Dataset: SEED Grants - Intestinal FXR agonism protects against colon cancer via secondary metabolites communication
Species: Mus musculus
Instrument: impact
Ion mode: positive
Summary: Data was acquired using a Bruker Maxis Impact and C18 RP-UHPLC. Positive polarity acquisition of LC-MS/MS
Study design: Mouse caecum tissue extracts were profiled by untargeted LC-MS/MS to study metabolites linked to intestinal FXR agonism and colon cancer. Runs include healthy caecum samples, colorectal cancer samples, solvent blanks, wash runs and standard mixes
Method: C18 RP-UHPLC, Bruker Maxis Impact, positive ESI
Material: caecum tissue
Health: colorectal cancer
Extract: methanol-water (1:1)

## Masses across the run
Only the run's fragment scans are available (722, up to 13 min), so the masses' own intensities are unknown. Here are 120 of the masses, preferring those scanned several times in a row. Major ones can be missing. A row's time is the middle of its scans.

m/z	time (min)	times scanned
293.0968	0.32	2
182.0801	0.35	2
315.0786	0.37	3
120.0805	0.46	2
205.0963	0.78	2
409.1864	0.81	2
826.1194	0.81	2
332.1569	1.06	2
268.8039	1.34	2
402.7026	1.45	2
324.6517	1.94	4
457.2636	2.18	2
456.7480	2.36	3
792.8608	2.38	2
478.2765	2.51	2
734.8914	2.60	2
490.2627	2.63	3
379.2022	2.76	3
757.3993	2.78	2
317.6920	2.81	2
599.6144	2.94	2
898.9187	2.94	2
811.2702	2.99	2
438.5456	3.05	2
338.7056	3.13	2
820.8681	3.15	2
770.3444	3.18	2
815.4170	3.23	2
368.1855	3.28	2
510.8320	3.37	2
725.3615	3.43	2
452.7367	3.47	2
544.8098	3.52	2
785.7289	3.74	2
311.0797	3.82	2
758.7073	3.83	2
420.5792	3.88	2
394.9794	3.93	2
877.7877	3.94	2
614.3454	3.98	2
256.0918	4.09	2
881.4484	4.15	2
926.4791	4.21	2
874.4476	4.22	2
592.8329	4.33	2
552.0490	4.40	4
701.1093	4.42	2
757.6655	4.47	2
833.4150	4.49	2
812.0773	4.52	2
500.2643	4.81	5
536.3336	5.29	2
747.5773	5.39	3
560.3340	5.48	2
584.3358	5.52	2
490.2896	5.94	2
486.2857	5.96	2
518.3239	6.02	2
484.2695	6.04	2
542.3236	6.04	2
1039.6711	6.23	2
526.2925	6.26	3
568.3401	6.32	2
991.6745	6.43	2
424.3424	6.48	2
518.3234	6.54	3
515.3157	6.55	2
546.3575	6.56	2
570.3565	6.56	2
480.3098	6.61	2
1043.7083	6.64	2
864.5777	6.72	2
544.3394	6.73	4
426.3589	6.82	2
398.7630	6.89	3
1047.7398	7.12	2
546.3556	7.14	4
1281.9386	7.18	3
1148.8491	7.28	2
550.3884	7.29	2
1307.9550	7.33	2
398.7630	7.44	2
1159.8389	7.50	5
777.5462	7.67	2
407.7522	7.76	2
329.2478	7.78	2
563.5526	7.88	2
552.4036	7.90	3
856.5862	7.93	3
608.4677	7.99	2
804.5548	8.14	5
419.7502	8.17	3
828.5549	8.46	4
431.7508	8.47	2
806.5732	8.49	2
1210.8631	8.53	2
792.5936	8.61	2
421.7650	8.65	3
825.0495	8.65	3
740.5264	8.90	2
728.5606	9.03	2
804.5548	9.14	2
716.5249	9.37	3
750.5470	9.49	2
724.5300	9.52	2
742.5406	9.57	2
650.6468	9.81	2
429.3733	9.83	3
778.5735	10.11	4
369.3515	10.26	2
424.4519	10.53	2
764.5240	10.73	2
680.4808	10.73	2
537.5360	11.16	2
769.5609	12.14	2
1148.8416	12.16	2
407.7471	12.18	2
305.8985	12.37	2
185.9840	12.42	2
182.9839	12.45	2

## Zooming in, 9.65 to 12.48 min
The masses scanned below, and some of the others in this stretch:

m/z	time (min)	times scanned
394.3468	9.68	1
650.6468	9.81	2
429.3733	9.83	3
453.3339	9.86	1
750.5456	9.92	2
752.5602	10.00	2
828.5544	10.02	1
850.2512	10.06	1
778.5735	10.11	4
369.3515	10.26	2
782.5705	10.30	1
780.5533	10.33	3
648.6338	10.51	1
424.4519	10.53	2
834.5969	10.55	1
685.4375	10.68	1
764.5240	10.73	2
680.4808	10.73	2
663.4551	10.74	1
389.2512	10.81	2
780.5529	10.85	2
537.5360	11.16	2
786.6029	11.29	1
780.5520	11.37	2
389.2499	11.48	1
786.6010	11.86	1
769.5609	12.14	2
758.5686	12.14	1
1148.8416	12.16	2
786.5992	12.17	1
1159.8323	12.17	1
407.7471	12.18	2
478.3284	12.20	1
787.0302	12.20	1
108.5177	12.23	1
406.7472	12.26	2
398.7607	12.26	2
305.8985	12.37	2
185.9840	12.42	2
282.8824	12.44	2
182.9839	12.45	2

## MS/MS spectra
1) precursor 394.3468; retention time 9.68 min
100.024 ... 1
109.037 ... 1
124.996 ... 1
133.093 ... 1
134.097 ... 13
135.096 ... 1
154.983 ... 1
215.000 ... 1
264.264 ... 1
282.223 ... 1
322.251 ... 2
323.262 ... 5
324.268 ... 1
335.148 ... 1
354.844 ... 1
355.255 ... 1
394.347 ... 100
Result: Tentatively DODPA, CC(C)(C)CC(C)(C)c1ccc(Nc2ccc(C(C)(C)CC(C)(C)C)cc2)cc1 (C28H43N, [M+H]+). Confidence 0.51. Likely class: Benzene and substituted derivatives. This scan alone may not settle the call.
Ranked candidates for C28H43N [M+H]+: DODPA, CC(C)(C)CC(C)(C)c1ccc(Nc2ccc(C(C)(C)CC(C)(C)C)cc2)cc1: 0.51 | CCCCCC(C)(C)c1ccc(Nc2ccc(C(C)(C)CCCCC)cc2)cc1: 0.07 | CCCC(C)C(C)(C)c1ccc(Nc2ccc(C(C)(C)C(C)CCC)cc2)cc1: 0.04 | CCC(C)(C)C(C)(C)c1ccc(Nc2ccc(C(C)(C)C(C)(C)CC)cc2)cc1: 0.03 | none of these: 0.35
Peak assignments: 134.097 C9H12N+ | 282.223 C20H28N+ | 322.251 C23H32N+ (C5H12 lost) | 394.347 C28H44N+ precursor

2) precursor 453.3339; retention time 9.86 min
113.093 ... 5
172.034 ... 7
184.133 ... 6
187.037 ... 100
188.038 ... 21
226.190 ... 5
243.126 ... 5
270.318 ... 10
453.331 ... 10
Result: Ion formula probably C28H46NaO3+. Confidence 0.58.
Ranked candidates for C28H46O3 [M+Na]+: Cc1c(O)cc2c(c1C=O)OC(C)(CCCC(C)CCCC(C)CCCC(C)C)CC2: 0.11 | Cc1cc(O)c(C=O)c2c1OC(C)(CCCC(C)CCCC(C)CCCC(C)C)CC2: 0.10 | CC(=O)c1c(O)ccc2c1OC(C)(CCCC(C)CCCC(C)CCCC(C)C)CC2: 0.06 | CC(=O)c1cc2c(cc1O)OC(C)(CCCC(C)CCCC(C)CCCC(C)C)CC2: 0.04 | none of these: 0.69

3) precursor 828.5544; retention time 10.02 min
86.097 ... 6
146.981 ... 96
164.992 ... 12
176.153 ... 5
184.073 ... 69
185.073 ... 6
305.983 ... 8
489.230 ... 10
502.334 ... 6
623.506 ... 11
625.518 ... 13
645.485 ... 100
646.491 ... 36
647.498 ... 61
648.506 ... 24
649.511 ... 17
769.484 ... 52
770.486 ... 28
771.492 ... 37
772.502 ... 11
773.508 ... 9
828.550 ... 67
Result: C46H80NNaO8P+; most likely C46H80NO8P as [M+Na]+. No structure assigned. Confidence 0.76.
Peak assignments: 86.097 C5H12N+ | 146.981 C2H5NaO4P+ | 164.992 C2H7NaO5P+ | 769.484 C43H71NaO8P+ (C3H9N lost) | 771.492 C43H73NaO8P+ (C3H7N lost) | 828.550 C46H80NNaO8P+ precursor

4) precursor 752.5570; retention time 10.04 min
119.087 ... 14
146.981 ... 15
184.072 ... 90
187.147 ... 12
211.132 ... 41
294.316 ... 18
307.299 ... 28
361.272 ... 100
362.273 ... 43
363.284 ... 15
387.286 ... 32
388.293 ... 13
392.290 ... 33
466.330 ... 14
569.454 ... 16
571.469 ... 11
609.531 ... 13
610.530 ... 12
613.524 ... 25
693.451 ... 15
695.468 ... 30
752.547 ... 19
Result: Ion formula probably C43H79NO7P+. Confidence 0.76.
Peak assignments: 119.087 C9H11+ | 184.072 C5H15NO4P+ | 187.147 C14H19+ | 211.132 C12H19O3+ | 294.316 C20H40N+ | 307.299 C21H39O+ | 361.272 C23H37O3+ | 392.290 C20H43NO4P+ | 466.330 C23H49NO6P+ | 610.530 C37H73NO3P+ | 613.524 C40H69O4+

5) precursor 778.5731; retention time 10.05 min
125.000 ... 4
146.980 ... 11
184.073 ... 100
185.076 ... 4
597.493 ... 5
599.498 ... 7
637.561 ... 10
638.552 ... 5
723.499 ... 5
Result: Ion formula probably C45H81NO7P+. Confidence 0.85.
Peak assignments: 125.000 C2H6O4P+ | 184.073 C5H15NO4P+ | 637.561 C43H73O3+

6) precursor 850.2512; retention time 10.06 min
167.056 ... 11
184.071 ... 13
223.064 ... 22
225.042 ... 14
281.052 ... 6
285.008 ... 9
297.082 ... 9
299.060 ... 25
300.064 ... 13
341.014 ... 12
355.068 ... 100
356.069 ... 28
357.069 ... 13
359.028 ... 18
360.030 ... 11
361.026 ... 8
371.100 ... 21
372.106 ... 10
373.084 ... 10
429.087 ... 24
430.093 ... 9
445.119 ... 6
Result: Likely siloxane background ion. Confidence 0.95.

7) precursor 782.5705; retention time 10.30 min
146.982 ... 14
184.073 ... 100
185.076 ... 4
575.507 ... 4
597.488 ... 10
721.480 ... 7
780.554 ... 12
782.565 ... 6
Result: Ion formula probably C44H81NO8P+. Confidence 0.70.
Peak assignments: 146.982 C4H4O4P+ | 184.073 C5H15NO4P+ | 575.507 C37H67O4+ | 782.565 C44H81NO8P+ precursor

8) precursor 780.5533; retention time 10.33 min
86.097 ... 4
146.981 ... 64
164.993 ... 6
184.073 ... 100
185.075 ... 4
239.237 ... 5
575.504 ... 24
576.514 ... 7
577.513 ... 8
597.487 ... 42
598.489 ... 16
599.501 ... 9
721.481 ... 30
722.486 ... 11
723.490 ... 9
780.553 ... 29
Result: Ion formula probably C42H80NNaO8P+. Confidence 0.62.
Peak assignments: 86.097 C5H12N+ | 146.981 C2H5NaO4P+ | 164.993 C2H7NaO5P+ | 239.237 C16H31O+ | 721.481 C39H71NaO8P+ (C3H9N lost) | 723.490 C39H73NaO8P+ (C3H7N lost) | 780.553 C42H80NNaO8P+ precursor

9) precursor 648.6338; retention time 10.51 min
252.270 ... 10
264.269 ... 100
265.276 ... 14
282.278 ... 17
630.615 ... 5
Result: Tentatively the lipid Cer 42:2;O2 (C42H81NO3, [M+H]+). Confidence 0.61.
Peak assignments: 252.270 C17H34N+ | 264.269 C18H34N+ | 282.278 C18H36NO+ | 630.615 C42H80NO2+ (H2O lost)

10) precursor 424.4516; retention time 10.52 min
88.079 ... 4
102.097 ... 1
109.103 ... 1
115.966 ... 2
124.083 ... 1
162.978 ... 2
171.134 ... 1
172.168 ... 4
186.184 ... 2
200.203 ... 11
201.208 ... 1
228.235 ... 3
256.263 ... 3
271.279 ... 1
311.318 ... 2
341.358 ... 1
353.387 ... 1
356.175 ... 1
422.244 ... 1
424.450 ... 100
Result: C28H58NO+; most likely C28H57NO as [M+H]+. No structure assigned.

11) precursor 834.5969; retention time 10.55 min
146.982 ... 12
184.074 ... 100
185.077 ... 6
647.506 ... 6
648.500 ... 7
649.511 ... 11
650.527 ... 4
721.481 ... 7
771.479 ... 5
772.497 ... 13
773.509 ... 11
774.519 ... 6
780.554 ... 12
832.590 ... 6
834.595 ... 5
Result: C48H85NO8P+; most likely C48H84NO8P as [M+H]+. No structure assigned. Confidence 0.78.
Peak assignments: 647.506 C36H72O7P+ | 648.500 C35H71NO7P+ | 721.481 C41H70O8P+ | 780.554 C44H79NO8P+ (C4H6 lost)

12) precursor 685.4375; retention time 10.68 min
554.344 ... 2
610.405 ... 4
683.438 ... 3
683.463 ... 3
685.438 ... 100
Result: Ion formula probably C42H63NaO4P+. This ion alone may not settle the call.

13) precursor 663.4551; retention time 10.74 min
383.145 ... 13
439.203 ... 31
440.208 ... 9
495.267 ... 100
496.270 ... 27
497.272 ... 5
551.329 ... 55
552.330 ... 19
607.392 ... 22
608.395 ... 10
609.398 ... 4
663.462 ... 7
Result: [M+H]+, C42H63O4P, CC(C)(C)c1ccc(OP(=O)(Oc2ccc(C(C)(C)C)cc2C(C)(C)C)Oc2ccc(C(C)(C)C)cc2C(C)(C)C)c(C(C)(C)C)c1, Tris(2,4-di-tert-butylphenyl)phosphate [level 2].
Peak assignments: 383.145 C22H24O4P+ | 439.203 C26H32O4P+ | 495.267 C30H40O4P+ | 551.329 C34H48O4P+ | 607.392 C38H56O4P+ (C4H8 lost)

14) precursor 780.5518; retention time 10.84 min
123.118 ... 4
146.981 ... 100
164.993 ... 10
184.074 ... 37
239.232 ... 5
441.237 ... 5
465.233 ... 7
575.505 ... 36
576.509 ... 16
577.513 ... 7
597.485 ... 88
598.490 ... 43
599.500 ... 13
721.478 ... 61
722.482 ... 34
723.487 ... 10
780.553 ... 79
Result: C42H80NNaO8P+; most likely C42H80NO8P as [M+Na]+. No structure assigned. Confidence 0.74.
Peak assignments: 123.118 C9H15+ | 146.981 C2H5NaO4P+ | 721.478 C39H71NaO8P+ (C3H9N lost) | 780.553 C42H80NNaO8P+ precursor

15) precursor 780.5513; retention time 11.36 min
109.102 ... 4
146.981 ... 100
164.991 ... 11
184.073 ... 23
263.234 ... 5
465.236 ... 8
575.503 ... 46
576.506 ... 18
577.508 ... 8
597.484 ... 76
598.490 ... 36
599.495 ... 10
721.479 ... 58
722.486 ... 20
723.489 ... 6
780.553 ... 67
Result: C42H80NNaO8P+; most likely C42H80NO8P as [M+Na]+. No structure assigned. Confidence 0.74.
Peak assignments: 109.102 C8H13+ | 146.981 C2H5NaO4P+ | 465.236 C23H39NaO6P+ | 721.479 C39H71NaO8P+ (C3H9N lost) | 780.553 C42H80NNaO8P+ precursor

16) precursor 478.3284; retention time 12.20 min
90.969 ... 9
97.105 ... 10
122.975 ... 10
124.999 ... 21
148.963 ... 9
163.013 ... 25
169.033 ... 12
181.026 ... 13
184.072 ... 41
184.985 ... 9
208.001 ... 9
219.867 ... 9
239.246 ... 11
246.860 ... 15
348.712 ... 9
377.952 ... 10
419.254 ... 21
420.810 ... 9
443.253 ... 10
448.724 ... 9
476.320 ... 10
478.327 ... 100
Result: Ion formula probably C24H49NO6P+.

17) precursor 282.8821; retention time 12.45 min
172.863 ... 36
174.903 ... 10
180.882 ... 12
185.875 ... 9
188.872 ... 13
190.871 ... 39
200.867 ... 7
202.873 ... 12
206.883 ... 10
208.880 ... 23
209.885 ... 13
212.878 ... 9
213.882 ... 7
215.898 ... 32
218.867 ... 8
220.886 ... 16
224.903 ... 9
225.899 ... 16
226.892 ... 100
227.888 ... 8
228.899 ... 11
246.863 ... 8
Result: Likely inorganic or metal-containing ion. Confidence 0.80.

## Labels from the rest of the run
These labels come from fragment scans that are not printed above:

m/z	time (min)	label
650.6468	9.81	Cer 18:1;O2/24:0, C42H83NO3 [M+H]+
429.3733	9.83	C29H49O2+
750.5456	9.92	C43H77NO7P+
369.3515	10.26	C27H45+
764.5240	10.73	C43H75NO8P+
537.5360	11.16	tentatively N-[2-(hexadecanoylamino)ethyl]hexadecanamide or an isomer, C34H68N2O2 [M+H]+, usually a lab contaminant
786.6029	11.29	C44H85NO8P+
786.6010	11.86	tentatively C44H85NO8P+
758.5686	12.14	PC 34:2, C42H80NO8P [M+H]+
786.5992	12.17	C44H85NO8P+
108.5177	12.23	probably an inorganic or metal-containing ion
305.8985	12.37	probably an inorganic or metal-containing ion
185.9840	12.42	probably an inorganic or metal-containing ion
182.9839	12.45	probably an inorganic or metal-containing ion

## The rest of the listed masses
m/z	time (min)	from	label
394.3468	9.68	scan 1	tentatively DODPA, C28H43N [M+H]+, usually a lab contaminant
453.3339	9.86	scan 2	tentatively C28H46NaO3+
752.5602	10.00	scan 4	tentatively C43H79NO7P+
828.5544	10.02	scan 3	probably C46H80NO8P [M+Na]+
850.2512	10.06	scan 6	probably a siloxane background ion
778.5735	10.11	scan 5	tentatively C45H81NO7P+
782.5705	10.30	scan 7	tentatively C44H81NO8P+
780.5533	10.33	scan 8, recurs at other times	tentatively C42H80NNaO8P+ (perhaps background, or a peak's tail)
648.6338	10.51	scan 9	tentatively Cer 42:2;O2, C42H81NO3 [M+H]+
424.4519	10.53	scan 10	probably C28H57NO [M+H]+
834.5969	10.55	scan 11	probably C48H84NO8P [M+H]+
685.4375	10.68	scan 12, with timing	probably [M+Na]+ of the molecule that gives 663.4551 (putatively Tris(2,4-di-tert-butylphenyl)phosphate), usually a lab contaminant
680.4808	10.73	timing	probably [M+NH4]+ of the molecule that gives 663.4551 (putatively Tris(2,4-di-tert-butylphenyl)phosphate), usually a lab contaminant
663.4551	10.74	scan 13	putatively Tris(2,4-di-tert-butylphenyl)phosphate, C42H63O4P [M+H]+, usually a lab contaminant
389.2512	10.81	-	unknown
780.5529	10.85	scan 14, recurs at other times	probably C42H80NO8P [M+Na]+ (perhaps background, or a peak's tail)
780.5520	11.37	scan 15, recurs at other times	probably C42H80NO8P [M+Na]+ (perhaps background, or a peak's tail)
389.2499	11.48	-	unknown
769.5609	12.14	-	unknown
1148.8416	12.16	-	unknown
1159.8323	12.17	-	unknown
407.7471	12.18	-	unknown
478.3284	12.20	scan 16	tentatively C24H49NO6P+
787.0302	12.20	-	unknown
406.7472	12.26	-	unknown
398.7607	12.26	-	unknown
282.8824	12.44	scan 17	probably an inorganic or metal-containing ion

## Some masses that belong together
- At 10.74 min, 3 masses probably come from one molecule, putatively Tris(2,4-di-tert-butylphenyl)phosphate (C42H63O4P), usually a lab contaminant: 663.4551 [M+H]+, 685.4375 [M+Na]+ and 680.4808 [M+NH4]+.